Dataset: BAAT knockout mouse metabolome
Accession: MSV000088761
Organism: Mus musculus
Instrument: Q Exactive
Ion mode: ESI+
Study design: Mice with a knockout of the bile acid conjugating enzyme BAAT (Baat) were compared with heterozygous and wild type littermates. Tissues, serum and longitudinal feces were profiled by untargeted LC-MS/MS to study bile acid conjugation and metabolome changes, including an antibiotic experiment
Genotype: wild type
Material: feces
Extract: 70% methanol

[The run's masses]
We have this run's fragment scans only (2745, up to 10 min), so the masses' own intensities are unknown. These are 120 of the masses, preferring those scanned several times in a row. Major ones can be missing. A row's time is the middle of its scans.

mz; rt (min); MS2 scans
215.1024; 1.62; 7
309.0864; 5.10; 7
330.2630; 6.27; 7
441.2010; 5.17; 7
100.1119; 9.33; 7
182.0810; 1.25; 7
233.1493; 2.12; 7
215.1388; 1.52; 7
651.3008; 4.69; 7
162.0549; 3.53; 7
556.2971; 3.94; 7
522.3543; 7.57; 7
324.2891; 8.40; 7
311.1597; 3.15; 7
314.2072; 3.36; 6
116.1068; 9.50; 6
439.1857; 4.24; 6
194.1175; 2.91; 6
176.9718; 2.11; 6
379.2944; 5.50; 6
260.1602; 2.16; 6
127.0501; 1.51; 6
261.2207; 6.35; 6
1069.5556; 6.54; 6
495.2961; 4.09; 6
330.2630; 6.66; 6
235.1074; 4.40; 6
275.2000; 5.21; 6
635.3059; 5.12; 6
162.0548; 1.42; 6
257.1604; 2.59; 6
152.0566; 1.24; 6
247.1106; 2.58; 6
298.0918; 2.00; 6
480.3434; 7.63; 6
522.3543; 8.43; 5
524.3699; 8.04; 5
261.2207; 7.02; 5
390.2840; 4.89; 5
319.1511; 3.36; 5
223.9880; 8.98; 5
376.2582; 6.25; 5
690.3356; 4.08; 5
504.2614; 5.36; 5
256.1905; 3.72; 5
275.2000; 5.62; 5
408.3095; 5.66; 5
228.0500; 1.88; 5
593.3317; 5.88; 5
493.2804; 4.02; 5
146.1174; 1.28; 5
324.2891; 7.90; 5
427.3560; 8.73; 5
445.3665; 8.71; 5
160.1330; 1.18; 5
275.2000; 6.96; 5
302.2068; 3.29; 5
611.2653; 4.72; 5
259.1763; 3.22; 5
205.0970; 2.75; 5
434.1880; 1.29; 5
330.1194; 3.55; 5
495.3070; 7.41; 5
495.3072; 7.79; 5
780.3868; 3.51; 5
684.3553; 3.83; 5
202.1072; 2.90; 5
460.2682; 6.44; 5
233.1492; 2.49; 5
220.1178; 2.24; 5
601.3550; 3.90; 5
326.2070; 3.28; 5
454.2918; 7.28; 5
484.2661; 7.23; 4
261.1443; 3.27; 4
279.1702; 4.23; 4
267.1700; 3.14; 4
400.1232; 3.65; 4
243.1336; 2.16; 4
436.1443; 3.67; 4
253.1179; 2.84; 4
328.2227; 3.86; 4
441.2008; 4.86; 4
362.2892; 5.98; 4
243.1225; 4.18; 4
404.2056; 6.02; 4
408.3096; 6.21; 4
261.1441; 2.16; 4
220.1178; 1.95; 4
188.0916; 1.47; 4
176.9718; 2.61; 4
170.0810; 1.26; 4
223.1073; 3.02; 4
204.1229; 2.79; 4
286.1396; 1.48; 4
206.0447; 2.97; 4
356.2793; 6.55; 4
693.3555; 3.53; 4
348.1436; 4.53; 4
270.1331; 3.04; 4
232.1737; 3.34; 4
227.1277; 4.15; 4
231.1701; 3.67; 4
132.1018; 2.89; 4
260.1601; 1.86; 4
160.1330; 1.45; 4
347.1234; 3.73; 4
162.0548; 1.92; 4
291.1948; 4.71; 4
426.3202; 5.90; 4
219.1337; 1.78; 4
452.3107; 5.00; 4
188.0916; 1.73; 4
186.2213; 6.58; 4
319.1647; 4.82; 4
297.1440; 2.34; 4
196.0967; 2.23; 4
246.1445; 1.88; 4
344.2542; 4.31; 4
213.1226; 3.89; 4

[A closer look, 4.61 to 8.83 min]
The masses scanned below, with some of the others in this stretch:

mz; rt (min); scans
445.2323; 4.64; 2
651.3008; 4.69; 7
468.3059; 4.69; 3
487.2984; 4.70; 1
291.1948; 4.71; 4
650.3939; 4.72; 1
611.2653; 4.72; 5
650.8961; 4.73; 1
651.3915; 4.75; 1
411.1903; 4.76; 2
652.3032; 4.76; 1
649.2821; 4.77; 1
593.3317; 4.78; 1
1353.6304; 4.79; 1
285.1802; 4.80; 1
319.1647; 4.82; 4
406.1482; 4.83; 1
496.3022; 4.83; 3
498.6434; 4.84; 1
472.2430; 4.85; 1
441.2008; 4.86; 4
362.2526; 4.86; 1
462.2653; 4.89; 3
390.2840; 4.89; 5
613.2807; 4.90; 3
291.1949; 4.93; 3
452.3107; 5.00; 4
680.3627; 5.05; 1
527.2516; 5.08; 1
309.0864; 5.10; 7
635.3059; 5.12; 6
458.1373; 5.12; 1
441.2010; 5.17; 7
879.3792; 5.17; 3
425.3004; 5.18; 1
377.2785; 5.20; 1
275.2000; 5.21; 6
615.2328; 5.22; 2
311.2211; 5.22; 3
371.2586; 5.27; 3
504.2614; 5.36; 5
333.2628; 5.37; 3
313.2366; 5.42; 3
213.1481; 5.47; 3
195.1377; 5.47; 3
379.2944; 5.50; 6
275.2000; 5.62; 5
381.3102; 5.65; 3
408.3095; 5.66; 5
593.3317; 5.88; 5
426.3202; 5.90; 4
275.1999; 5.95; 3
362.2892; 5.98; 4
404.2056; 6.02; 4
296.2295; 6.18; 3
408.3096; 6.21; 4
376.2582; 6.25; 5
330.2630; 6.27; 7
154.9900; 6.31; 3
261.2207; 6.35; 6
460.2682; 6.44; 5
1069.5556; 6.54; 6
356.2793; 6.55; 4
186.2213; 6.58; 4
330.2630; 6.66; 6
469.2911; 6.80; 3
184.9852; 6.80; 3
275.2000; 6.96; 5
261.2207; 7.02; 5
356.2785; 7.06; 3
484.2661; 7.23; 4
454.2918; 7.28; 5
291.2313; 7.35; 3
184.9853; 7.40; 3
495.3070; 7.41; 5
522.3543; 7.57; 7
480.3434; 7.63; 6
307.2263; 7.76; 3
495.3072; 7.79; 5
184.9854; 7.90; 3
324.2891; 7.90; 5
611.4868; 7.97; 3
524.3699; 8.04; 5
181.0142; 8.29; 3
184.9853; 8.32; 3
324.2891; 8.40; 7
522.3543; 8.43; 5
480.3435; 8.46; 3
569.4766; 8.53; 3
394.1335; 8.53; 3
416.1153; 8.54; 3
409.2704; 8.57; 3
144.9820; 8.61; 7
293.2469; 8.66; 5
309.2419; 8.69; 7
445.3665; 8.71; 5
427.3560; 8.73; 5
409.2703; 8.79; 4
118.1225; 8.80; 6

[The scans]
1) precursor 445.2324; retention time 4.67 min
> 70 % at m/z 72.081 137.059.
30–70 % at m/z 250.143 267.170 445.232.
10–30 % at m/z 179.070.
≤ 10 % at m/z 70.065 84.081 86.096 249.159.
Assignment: Tentatively JBIR-94, COc1cc(CCC(=O)NCCCCNC(=O)CCc2ccc(O)c(OC)c2)ccc1O (C24H32N2O6, [M+H]+). Confidence 0.68.
Candidates for C24H32N2O6 [M+H]+, with the chance of each: JBIR-94, COc1cc(CCC(=O)NCCCCNC(=O)CCc2ccc(O)c(OC)c2)ccc1O: 0.68; none of these: 0.32
Peaks: 70.065 C4H8N+; 72.081 C4H10N+; 86.096 C5H12N+; 137.059 C8H9O2+; 179.070 C10H11O3+; 250.143 C14H20NO3+; 267.170 C14H23N2O3+; 445.232 precursor

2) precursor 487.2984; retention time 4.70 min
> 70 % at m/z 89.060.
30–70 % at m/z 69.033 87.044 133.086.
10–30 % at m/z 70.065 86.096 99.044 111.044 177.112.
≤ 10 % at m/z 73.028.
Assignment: Best ion formula, uncertain: C20H39N8O6+. This spectrum alone may not be enough to confirm it. Confidence 0.66.
Candidates for C20H38N8O6 [M+H]+, with the chance of each: CC(C)C(NC(=O)C(NC(=O)C(CCCNC(=N)N)NC(=O)C(N)CC(N)=O)C(C)C)C(=O)O (in silico): 0.11; none of these: 0.89
Peaks: 69.033 C4H5O+; 70.065 C4H8N+; 73.028 C3H5O2+; 86.096 C5H12N+; 87.044 C4H7O2+; 89.060 C4H9O2+; 99.044 C5H7O2+; 111.044 C6H7O2+; 133.086 C6H13O3+; 177.112 C8H17O4+

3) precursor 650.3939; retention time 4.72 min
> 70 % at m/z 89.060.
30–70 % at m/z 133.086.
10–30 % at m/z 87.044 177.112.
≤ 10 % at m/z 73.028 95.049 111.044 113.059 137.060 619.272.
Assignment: Ion C28H60NO15+, likely [M+NH4]+ of C28H56O15; structure open. Confidence 0.87.
Candidates, with the chance of each: COC(=O)CCOCCOCCOCCOCCOCCOCCOCCOCCOCCOCCOCCOCCO as [M+NH4]+: 0.24; CC(=O)OCCOCCOCCOCCOCCOCCOCCOCCOCCOCCOCCOCCOCCO as [M+NH4]+: 0.09; NOCCOCCOCCOCCOCCOCCOCCOCCOCCOCCOCCOCCOCCOCCO as [M+H]+: 0.07; O=CCOCCOCCOCCOCCOCCOCCOCCOCCOCCOCCOCCOCCOCCO as [M+NH4]+ (in silico): 0.03; none of these: 0.57
Peaks: 73.028 C3H5O2+; 87.044 C4H7O2+; 89.060 C4H9O2+; 95.049 C6H7O+; 111.044 C6H7O2+; 113.059 C6H9O2+; 133.086 C6H13O3+; 137.060 C8H9O2+; 177.112 C8H17O4+

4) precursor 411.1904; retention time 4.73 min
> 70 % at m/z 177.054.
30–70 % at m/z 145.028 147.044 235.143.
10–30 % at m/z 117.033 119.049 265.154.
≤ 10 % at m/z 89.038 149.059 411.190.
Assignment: [M+H]+ of C23H26N2O5, probably COc1cc(C=CC(=O)NCCCCNC(=O)C=Cc2ccc(O)cc2)ccc1O. Confidence 0.73. Class: Cinnamic acids and derivatives.
Candidates for C23H26N2O5 [M+H]+, with the chance of each: COc1cc(C=CC(=O)NCCCCNC(=O)C=Cc2ccc(O)cc2)ccc1O: 0.73; Coumaroyl feruloylputrescine, COc1cc(C=CC(=O)N(CCCCN)C(=O)C=Cc2ccc(O)cc2)ccc1O: 0.04; none of these: 0.23
Peaks: 89.038 C7H5+; 117.033 C8H5O+; 119.049 C8H7O+ (*C=Cc1ccc(O)cc1); 145.028 C9H5O2+; 147.044 C9H7O2+ coumaroyl acylium; 149.059 C9H9O2+; 177.054 C10H9O3+ feruloyl acylium; 235.143 C13H19N2O2+ (*NCCCCNC(=O)C=Cc1ccc(O)cc1); 265.154 C14H21N2O3+; 411.190 precursor

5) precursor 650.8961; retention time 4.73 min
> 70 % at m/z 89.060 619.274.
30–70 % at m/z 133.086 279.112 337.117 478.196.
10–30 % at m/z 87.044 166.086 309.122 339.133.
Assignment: Small ions: 133.086 C6H13O3+, 89.060 C4H9O2+, 87.044 C4H7O2+.

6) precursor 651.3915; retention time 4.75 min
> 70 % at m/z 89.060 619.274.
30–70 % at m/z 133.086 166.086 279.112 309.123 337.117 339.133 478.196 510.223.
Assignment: Small ions: 133.086 C6H13O3+, 89.060 C4H9O2+.

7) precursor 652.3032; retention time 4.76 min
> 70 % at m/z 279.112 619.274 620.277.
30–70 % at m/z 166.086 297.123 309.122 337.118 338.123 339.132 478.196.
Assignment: Precursor loses CH4O to 620.277. Small ions: 166.086 C9H12NO2+.

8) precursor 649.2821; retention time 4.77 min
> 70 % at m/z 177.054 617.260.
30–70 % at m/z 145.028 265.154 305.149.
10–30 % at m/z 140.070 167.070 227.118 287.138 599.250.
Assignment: Best ion formula, uncertain: C34H41N4O9+. Confidence 0.71.
Peaks: 140.070 C7H10NO2+; 145.028 C9H5O2+; 167.070 C9H11O3+; 177.054 C10H9O3+; 227.118 C14H15N2O+; 265.154 C14H21N2O3+; 287.138 C16H19N2O3+; 305.149 C16H21N2O4+; 599.250 C33H35N4O7+; 617.260 C33H37N4O8+

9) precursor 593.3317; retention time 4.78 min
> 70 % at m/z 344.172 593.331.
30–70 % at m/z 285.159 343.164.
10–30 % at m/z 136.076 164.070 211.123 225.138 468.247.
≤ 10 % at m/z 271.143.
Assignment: Ion C33H45N4O6+, likely [M+H]+ of C33H44N4O6; structure open. Confidence 0.74.
Candidates for C33H44N4O6 [M+H]+, with the chance of each: CCC1=C(C)C(CC2=NC(=Cc3[nH]c(CC4NC(=O)C(C)C4CC)c(C)c3CCC(=O)O)C(CCC(=O)O)=C2C)NC1=O (in silico): 0.17; none of these: 0.83
Peaks: 136.076 C8H10NO+; 164.070 C9H10NO2+; 211.123 C14H15N2+; 225.138 C15H17N2+; 271.143 C16H19N2O2+; 285.159 C17H21N2O2+; 343.164 C19H23N2O4+; 344.172 C19H24N2O4+•; 468.247 C26H34N3O5+; 593.331 precursor

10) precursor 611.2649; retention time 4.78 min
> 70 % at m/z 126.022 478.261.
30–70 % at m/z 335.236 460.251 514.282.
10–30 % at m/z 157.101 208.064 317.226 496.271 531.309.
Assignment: Ion C26H47N2O10S2+, likely [M+NH4]+ of C26H43NO10S2; structure open. Confidence 0.85.
Candidates for C26H43NO10S2 [M+NH4]+, with the chance of each: CC(CCC(=O)NCCS(=O)(=O)O)C1CCC2C3C(=O)CC4CC(OS(=O)(=O)O)CCC4(C)C3CC(O)C12C (in silico): 0.06; CC(CCC(=O)NCCS(=O)(=O)O)C1CCC2C3C(OS(=O)(=O)O)CC4CC(=O)CCC4(C)C3CC(O)C12C (in silico): 0.04; none of these: 0.90
Peaks: 126.022 C2H8NO3S+; 157.101 C12H13+; 208.064 C7H14NO4S+; 514.282 C26H44NO7S+; 531.309 C26H47N2O7S+

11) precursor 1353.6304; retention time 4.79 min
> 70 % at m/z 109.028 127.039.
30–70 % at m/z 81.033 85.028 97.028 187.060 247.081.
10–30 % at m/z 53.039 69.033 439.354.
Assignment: Ion C63H101O31+, likely [M+H]+ of C63H100O31; structure open. Confidence 0.76.
Peaks: 53.039 C4H5+; 69.033 C4H5O+; 81.033 C5H5O+; 85.028 C4H5O2+; 97.028 C5H5O2+; 109.028 C6H5O2+; 127.039 C6H7O3+; 187.060 C8H11O5+; 247.081 C10H15O7+

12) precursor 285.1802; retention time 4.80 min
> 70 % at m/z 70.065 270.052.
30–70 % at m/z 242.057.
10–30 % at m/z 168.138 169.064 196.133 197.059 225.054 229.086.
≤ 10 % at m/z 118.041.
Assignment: Best ion formula, uncertain: C14H25N2O4+.

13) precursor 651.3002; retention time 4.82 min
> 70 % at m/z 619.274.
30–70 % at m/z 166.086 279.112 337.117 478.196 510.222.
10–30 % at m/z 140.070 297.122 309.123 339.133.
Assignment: Ion C34H43N4O9+, likely [M+H]+ of C34H42N4O9; structure open. Confidence 0.80.
Candidates for C34H42N4O9 [M+H]+, with the chance of each: COC(=O)C1C(=O)c2c([nH]c(CC3NC(=O)C(C)=C3CCO)c2C)C1c1[nH]c(CC2NC(=O)C(CCO)=C2C)c(C)c1CCC(=O)O (in silico): 0.06; COC(=O)C1C(=O)c2c([nH]c(Cc3[nH]c(C=O)c(C)c3CCO)c2C)C1c1[nH]c(CC2NC(=O)C(CO)C2C)c(C)c1CCC(=O)O (in silico): 0.04; none of these: 0.90
Peaks: 140.070 C7H10NO2+; 166.086 C9H12NO2+; 279.112 C17H15N2O2+; 297.122 C17H17N2O3+; 309.123 C18H17N2O3+; 337.117 C19H17N2O4+; 339.133 C19H19N2O4+; 478.196 C26H28N3O6+; 510.222 C27H32N3O7+; 619.274 C33H39N4O8+

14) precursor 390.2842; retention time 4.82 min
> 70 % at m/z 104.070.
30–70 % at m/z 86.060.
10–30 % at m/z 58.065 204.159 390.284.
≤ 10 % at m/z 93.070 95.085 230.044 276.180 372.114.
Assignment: Best ion formula, uncertain: C20H40NO6+. A better scan would help confirm this. Confidence 0.83.
Peaks: 58.065 C3H8N+; 86.060 C4H8NO+; 93.070 C7H9+; 104.070 C4H10NO2+; 204.159 C10H22NO3+; 276.180 C13H26NO5+; 390.284 precursor

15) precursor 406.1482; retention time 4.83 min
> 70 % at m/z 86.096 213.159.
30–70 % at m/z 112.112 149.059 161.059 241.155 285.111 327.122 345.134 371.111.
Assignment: The ion is C20H24NO8+. A better scan would help confirm this. Confidence 0.96.
Peaks: 149.059 C9H9O2+; 161.059 C10H9O2+; 285.111 C17H17O4+; 327.122 C19H19O5+; 345.134 C19H21O6+; 371.111 C20H19O7+

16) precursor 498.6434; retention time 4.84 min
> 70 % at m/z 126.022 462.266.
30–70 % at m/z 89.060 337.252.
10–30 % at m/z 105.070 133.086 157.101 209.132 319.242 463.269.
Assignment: Small ions: 157.101 C12H13+, 133.086 C6H13O3+, 105.070 C8H9+, 89.060 C4H9O2+.

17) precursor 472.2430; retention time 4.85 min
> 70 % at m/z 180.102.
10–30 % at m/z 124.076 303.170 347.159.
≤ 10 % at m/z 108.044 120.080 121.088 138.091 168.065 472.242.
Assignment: Best ion formula, uncertain: C25H34N3O6+. This ion alone may not settle the call. Confidence 0.80.
Peaks: 108.044 C6H6NO+; 120.080 C8H10N+; 124.076 C7H10NO+; 138.091 C8H12NO+; 168.065 C8H10NO3+; 180.102 C10H14NO2+; 303.170 C17H23N2O3+; 347.159 C18H23N2O5+; 472.242 precursor

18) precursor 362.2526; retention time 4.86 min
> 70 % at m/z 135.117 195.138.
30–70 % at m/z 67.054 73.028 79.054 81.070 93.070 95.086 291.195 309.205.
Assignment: Ion C18H36NO6+, likely [M+NH4]+ of C18H32O6; structure open. Confidence 0.79.
Peaks: 67.054 C5H7+; 73.028 C3H5O2+; 79.054 C6H7+; 81.070 C6H9+; 93.070 C7H9+; 95.086 C7H11+; 135.117 C10H15+; 195.138 C12H19O2+; 291.195 C18H27O3+; 309.205 C18H29O4+

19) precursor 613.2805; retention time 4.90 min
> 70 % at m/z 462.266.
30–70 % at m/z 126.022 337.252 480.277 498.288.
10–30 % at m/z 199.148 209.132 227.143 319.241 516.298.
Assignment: The ion is C26H49N2O10S2+. Confidence 0.97.
Peaks: 126.022 C2H8NO3S+; 199.148 C15H19+; 227.143 C16H19O+; 516.298 C26H46NO7S+

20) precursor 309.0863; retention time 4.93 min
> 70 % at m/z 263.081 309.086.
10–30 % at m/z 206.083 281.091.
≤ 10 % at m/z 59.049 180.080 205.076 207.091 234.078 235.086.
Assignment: [M+H]+ of C17H12N2O4, probably Flazin, O=C(O)c1cc2c([nH]c3ccccc32)c(-c2ccc(CO)o2)n1. Confidence 0.80.
Candidates for C17H12N2O4 [M+H]+, with the chance of each: Flazin, O=C(O)c1cc2c([nH]c3ccccc32)c(-c2ccc(CO)o2)n1: 0.80; none of these: 0.20
Peaks: 180.080 C13H10N+; 205.076 C14H9N2+; 206.083 C14H10N2+•; 207.091 C14H11N2+; 235.086 C15H11N2O+; 263.081 C16H11N2O2+; 281.091 C16H13N2O3+; 309.086 precursor

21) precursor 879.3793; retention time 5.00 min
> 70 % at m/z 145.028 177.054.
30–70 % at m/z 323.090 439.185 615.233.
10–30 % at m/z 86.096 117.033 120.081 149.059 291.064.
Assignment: Ion C48H55N4O12+, likely [M+H]+ of C48H54N4O12; structure open. Confidence 0.87.
Peaks: 86.096 C5H12N+; 117.033 C8H5O+; 120.081 C8H10N+; 145.028 C9H5O2+; 149.059 C9H9O2+; 177.054 C10H9O3+; 291.064 C18H11O4+; 323.090 C19H15O5+; 439.185 C24H27N2O6+; 615.233 C34H35N2O9+

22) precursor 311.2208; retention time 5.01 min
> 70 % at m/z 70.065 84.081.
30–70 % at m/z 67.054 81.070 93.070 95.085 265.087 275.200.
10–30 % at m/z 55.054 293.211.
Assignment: Precursor loses H2O to 293.211, 2 H2O to 275.200. Small ions: 95.085 C7H11+, 93.070 C7H9+, 84.081 C5H10N+, 81.070 C6H9+, 70.065 C4H8N+, 67.054 C5H7+, 55.054 C4H7+.

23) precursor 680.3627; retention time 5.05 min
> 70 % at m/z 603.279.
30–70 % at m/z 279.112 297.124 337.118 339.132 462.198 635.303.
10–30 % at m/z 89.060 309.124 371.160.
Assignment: Best ion formula, uncertain: C34H51N5NaO8+. This ion alone may not settle the call. Confidence 0.54.
Peaks: 279.112 C17H15N2O2+; 309.124 C21H18NaO+; 337.118 C19H17N2O4+; 635.303 C32H44N4NaO8+

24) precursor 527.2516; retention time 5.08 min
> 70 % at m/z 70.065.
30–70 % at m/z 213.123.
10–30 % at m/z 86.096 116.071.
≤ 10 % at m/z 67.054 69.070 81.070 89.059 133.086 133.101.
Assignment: Small ions: 116.071 C5H10NO2+, 89.059 C4H9O2+, 86.096 C5H12N+, 70.065 C4H8N+. Candidate ion formulas, none certain: C24H39N4O7S+, score 0.11.

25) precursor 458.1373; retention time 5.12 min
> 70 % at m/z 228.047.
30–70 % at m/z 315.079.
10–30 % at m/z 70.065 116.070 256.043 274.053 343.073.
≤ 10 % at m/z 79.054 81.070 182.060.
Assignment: Best ion formula, uncertain: C22H24N3O6S+. Confidence 0.65. Class: Carboxylic acids and derivatives.
Candidates for C22H23N3O6S [M+H]+, with the chance of each: O=C(NC(CO)C(=O)N1CCCC1C(=O)O)C1CSC(c2ccc3ccccc3c2O)=N1 (in silico): 0.16; none of these: 0.84
Peaks: 70.065 C4H8N+; 79.054 C6H7+; 81.070 C6H9+; 116.070 C5H10NO2+; 228.047 C13H10NOS+; 256.043 C14H10NO2S+; 274.053 C14H12NO3S+; 315.079 C16H15N2O3S+; 343.073 C17H15N2O4S+

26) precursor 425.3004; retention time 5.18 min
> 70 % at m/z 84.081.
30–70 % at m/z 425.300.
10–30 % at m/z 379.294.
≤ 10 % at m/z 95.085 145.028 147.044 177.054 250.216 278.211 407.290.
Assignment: The ion is C23H41N2O5+. A better scan would help confirm this. Confidence 0.92.
Peaks: 84.081 C5H10N+; 145.028 C9H5O2+; 147.044 C9H7O2+; 177.054 C10H9O3+; 250.216 C16H28NO+; 278.211 C17H28NO2+; 379.294 C22H39N2O3+; 425.300 precursor

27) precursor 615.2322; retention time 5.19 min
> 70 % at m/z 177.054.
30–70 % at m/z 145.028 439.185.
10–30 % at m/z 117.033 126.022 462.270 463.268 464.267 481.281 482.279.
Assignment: Best ion formula, uncertain: C34H35N2O9+. Confidence 0.83.
Peaks: 117.033 C8H5O+; 145.028 C9H5O2+; 177.054 C10H9O3+; 439.185 C24H27N2O6+

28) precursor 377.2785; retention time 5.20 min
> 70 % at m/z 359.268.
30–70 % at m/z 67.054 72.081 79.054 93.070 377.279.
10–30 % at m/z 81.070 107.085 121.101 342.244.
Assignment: Best ion formula, uncertain: C22H37N2O3+. A better scan would help confirm this. Confidence 0.81.
Peaks: 67.054 C5H7+; 72.081 C4H10N+; 79.054 C6H7+; 81.070 C6H9+; 93.070 C7H9+; 107.085 C8H11+; 121.101 C9H13+; 359.268 C22H35N2O2+; 377.279 precursor

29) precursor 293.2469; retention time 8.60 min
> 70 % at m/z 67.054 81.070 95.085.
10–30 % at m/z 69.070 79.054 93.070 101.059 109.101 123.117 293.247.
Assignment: Tentatively the lipid FA 18:3 methyl ester (C19H32O2, [M+H]+). Confidence 0.58.
Peaks: 67.054 C5H7+; 69.070 C5H9+; 79.054 C6H7+; 81.070 C6H9+; 93.070 C7H9+; 95.085 C7H11+; 101.059 C5H9O2+; 109.101 C8H13+; 123.117 C9H15+; 293.247 precursor

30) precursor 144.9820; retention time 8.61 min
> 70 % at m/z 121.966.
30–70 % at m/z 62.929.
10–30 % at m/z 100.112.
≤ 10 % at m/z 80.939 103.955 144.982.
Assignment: Reads as inorganic or metal-containing ion. Confidence 0.80.

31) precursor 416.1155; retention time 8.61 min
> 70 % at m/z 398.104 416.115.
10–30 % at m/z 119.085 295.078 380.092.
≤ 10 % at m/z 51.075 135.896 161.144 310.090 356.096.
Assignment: [M+Na]+ of C15H23NO11; a weak lead is CC(=O)NC1C(O)CC(O)(C(=O)O)OC1C(OC(C)=O)C(O)COC(C)=O or something close to it. This ion alone may not settle the call. Confidence 0.50.
Peaks: 119.085 C9H11+; 295.078 C12H16NaO7+; 310.090 C12H17NNaO7+; 356.096 C15H18NO9+; 398.104 C15H21NNaO10+; 416.115 precursor

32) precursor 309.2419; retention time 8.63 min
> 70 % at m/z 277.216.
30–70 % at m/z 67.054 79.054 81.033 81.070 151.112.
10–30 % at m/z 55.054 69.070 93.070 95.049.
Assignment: Tentatively the lipid FA 18:3;O methyl ester (C19H32O3, [M+H]+). Confidence 0.63.
Peaks: 55.054 C4H7+; 67.054 C5H7+; 69.070 C5H9+; 79.054 C6H7+; 81.033 C5H5O+; 81.070 C6H9+; 93.070 C7H9+; 95.049 C6H7O+; 151.112 C10H15O+; 277.216 C18H29O2+

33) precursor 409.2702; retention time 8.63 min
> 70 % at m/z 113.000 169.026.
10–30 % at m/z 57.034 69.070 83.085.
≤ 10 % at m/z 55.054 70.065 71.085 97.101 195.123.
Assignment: Ion C20H42O6P+, likely [M+H]+ of C20H41O6P; structure open. Confidence 0.88.
Candidates for C20H41O6P [M+H]+, with the chance of each: CCCCCCCCCCCCCCCC1OCC(COP(=O)(O)OC)O1 (in silico): 0.19; none of these: 0.81
Peaks: 55.054 C4H7+; 57.034 C3H5O+; 69.070 C5H9+; 71.085 C5H11+; 83.085 C6H11+; 97.101 C7H13+; 113.000 CH6O4P+; 169.026 C4H10O5P+

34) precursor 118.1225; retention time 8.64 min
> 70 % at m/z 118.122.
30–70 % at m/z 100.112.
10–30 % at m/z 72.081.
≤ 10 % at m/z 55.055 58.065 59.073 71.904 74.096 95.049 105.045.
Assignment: [M+H]+ of C6H15NO, probably N,N-Diethylethanolamine, CCN(CC)CCO. Confidence 0.88.
Candidates for C6H15NO [M+H]+, with the chance of each: N,N-Diethylethanolamine, CCN(CC)CCO: 0.88; none of these: 0.12
Peaks: 55.055 C4H7+; 58.065 C3H8N+; 72.081 C4H10N+; 74.096 C4H12N+; 100.112 C6H14N+; 118.122 precursor

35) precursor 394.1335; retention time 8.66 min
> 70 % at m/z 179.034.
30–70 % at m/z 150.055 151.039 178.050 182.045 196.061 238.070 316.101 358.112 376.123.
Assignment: Appears at about the same time as scan 31, and the two masses fit one molecule, C15H23NO11, as [M+Na]+ there and [M+H]+ here. [M+H]+ of C15H23NO11; a weak lead is CC(=O)NC1C(O)CC(O)(C(=O)O)OC1C(OC(C)=O)C(O)COC(C)=O or something close to it. Confidence 0.51.
Candidates for C15H23NO11 [M+H]+, with the chance of each: CC(=O)NC1C(O)CC(O)(C(=O)O)OC1C(OC(C)=O)C(O)COC(C)=O: 0.20; CC(=O)NC1C(O)CC(O)(C(=O)O)OC1C(O)C(COC(C)=O)OC(C)=O: 0.14; CC(=O)NC(C(O)CC(=O)C(=O)O)C(O)C(OC(C)=O)C(O)COC(C)=O: 0.06; CC(=O)NC(C(O)CC(=O)C(=O)O)C(O)C(O)C(COC(C)=O)OC(C)=O: 0.04; none of these: 0.56
Peaks: 150.055 C8H8NO2+; 151.039 C8H7O3+; 178.050 C9H8NO3+; 179.034 C9H7O4+; 182.045 C8H8NO4+; 196.061 C9H10NO4+; 316.101 C13H18NO8+; 358.112 C15H20NO9+; 376.123 C15H22NO10+

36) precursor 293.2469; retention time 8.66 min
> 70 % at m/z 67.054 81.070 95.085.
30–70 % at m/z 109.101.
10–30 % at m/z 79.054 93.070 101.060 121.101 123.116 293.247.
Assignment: Tentatively the lipid FA 18:3 methyl ester (C19H32O2, [M+H]+). Confidence 0.58.
Peaks: 67.054 C5H7+; 79.054 C6H7+; 81.070 C6H9+; 93.070 C7H9+; 95.085 C7H11+; 101.060 C5H9O2+; 109.101 C8H13+; 121.101 C9H13+; 123.116 C9H15+; 293.247 precursor

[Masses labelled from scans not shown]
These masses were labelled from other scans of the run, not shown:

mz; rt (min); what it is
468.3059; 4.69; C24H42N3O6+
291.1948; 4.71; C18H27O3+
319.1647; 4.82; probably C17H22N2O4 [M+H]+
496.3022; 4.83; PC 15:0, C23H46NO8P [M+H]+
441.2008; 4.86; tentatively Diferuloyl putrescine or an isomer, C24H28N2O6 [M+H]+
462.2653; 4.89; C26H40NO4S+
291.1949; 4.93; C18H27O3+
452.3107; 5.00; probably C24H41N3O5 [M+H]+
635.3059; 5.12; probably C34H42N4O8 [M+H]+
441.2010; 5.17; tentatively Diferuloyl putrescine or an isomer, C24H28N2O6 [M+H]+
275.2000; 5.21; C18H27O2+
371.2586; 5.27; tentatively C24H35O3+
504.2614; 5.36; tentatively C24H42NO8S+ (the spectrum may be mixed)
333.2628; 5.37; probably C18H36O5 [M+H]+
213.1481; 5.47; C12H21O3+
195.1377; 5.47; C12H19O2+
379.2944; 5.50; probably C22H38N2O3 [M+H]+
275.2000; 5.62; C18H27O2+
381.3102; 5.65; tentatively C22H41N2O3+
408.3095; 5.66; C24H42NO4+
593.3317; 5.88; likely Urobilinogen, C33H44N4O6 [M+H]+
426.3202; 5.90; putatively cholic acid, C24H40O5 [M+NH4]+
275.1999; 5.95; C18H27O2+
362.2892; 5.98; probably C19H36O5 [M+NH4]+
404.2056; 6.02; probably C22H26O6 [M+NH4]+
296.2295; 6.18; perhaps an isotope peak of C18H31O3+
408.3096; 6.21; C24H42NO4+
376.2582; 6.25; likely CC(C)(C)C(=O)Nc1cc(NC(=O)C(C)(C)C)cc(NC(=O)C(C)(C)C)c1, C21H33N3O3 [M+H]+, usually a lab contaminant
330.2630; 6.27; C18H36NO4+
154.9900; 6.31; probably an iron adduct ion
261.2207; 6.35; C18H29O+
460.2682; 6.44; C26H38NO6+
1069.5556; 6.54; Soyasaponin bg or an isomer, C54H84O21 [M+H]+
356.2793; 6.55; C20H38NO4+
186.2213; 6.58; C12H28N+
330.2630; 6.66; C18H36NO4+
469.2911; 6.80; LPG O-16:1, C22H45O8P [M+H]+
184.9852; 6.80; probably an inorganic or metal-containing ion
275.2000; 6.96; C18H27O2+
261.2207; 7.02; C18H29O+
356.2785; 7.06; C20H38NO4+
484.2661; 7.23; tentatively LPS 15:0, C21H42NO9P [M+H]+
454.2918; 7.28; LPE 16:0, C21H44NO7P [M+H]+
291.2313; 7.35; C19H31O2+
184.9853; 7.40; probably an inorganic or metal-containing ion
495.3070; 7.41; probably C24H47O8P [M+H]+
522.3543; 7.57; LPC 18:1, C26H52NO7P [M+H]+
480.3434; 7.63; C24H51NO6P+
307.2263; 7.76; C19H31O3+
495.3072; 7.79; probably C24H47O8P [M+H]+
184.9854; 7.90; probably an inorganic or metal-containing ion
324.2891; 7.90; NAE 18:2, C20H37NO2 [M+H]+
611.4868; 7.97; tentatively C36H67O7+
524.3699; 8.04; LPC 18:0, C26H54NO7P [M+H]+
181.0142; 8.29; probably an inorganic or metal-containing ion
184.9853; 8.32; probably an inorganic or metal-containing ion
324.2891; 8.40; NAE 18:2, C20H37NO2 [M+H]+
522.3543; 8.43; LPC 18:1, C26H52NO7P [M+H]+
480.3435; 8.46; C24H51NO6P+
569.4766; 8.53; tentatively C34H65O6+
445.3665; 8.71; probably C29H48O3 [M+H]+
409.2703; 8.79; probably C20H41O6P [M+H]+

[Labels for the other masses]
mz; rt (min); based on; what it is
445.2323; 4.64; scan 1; tentatively JBIR-94, C24H32N2O6 [M+H]+
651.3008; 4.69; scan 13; probably C34H42N4O9 [M+H]+
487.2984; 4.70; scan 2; tentatively C20H39N8O6+
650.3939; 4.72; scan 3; probably C28H56O15 [M+NH4]+
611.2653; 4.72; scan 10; probably C26H43NO10S2 [M+NH4]+
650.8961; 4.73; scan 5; unassigned
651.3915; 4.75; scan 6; unassigned
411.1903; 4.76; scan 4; likely COc1cc(C=CC(=O)NCCCCNC(=O)C=Cc2ccc(O)cc2)ccc1O, C23H26N2O5 [M+H]+
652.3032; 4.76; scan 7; unassigned
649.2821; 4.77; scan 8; tentatively C34H41N4O9+
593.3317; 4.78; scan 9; probably C33H44N4O6 [M+H]+
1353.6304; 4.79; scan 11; probably C63H100O31 [M+H]+
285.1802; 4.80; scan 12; tentatively C14H25N2O4+
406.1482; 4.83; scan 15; probably C20H24NO8+
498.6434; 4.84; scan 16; unassigned
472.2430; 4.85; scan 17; tentatively C25H34N3O6+
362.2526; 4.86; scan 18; probably C18H32O6 [M+NH4]+
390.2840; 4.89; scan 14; tentatively C20H40NO6+
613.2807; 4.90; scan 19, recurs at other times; C26H49N2O10S2+ (perhaps background, or a peak's tail)
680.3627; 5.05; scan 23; tentatively C34H51N5NaO8+
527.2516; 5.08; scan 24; unassigned
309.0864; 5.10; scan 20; likely Flazin, C17H12N2O4 [M+H]+
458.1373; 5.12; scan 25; tentatively C22H24N3O6S+
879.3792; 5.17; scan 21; probably C48H54N4O12 [M+H]+
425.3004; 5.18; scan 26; probably C23H41N2O5+
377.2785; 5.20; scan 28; tentatively C22H37N2O3+
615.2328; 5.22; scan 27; tentatively C34H35N2O9+
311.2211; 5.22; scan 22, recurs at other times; unassigned (perhaps background, or a peak's tail)
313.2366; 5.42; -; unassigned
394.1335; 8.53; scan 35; tentatively CC(=O)NC1C(O)CC(O)(C(=O)O)OC1C(OC(C)=O)C(O)COC(C)=O or an isomer, C15H23NO11 [M+H]+
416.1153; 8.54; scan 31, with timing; probably [M+Na]+ of the molecule that gives 394.1335 (C15H23NO11)
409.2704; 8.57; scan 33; probably C20H41O6P [M+H]+
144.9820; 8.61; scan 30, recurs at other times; probably an inorganic or metal-containing ion (perhaps background, or a peak's tail)
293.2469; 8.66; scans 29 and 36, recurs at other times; tentatively FA 18:3 methyl ester, C19H32O2 [M+H]+ (perhaps background, or a peak's tail)
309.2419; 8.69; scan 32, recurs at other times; tentatively FA 18:3;O methyl ester, C19H32O3 [M+H]+ (perhaps background, or a peak's tail)
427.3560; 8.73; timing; probably [M+H-H2O]+ of the molecule that gives 445.3665 (C29H48O3)
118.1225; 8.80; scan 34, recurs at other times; likely N,N-Diethylethanolamine, C6H15NO [M+H]+, usually a lab contaminant (perhaps background, or a peak's tail)

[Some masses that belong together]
- At 8.53 min, 2 masses probably come from one molecule, tentatively CC(=O)NC1C(O)CC(O)(C(=O)O)OC1C(OC(C)=O)C(O)COC(C)=O or an isomer (C15H23NO11): 394.1335 [M+H]+ and 416.1153 [M+Na]+.
- At 8.71 min, 2 masses probably come from one molecule, C29H48O3: 445.3665 [M+H]+ and 427.3560 [M+H-H2O]+.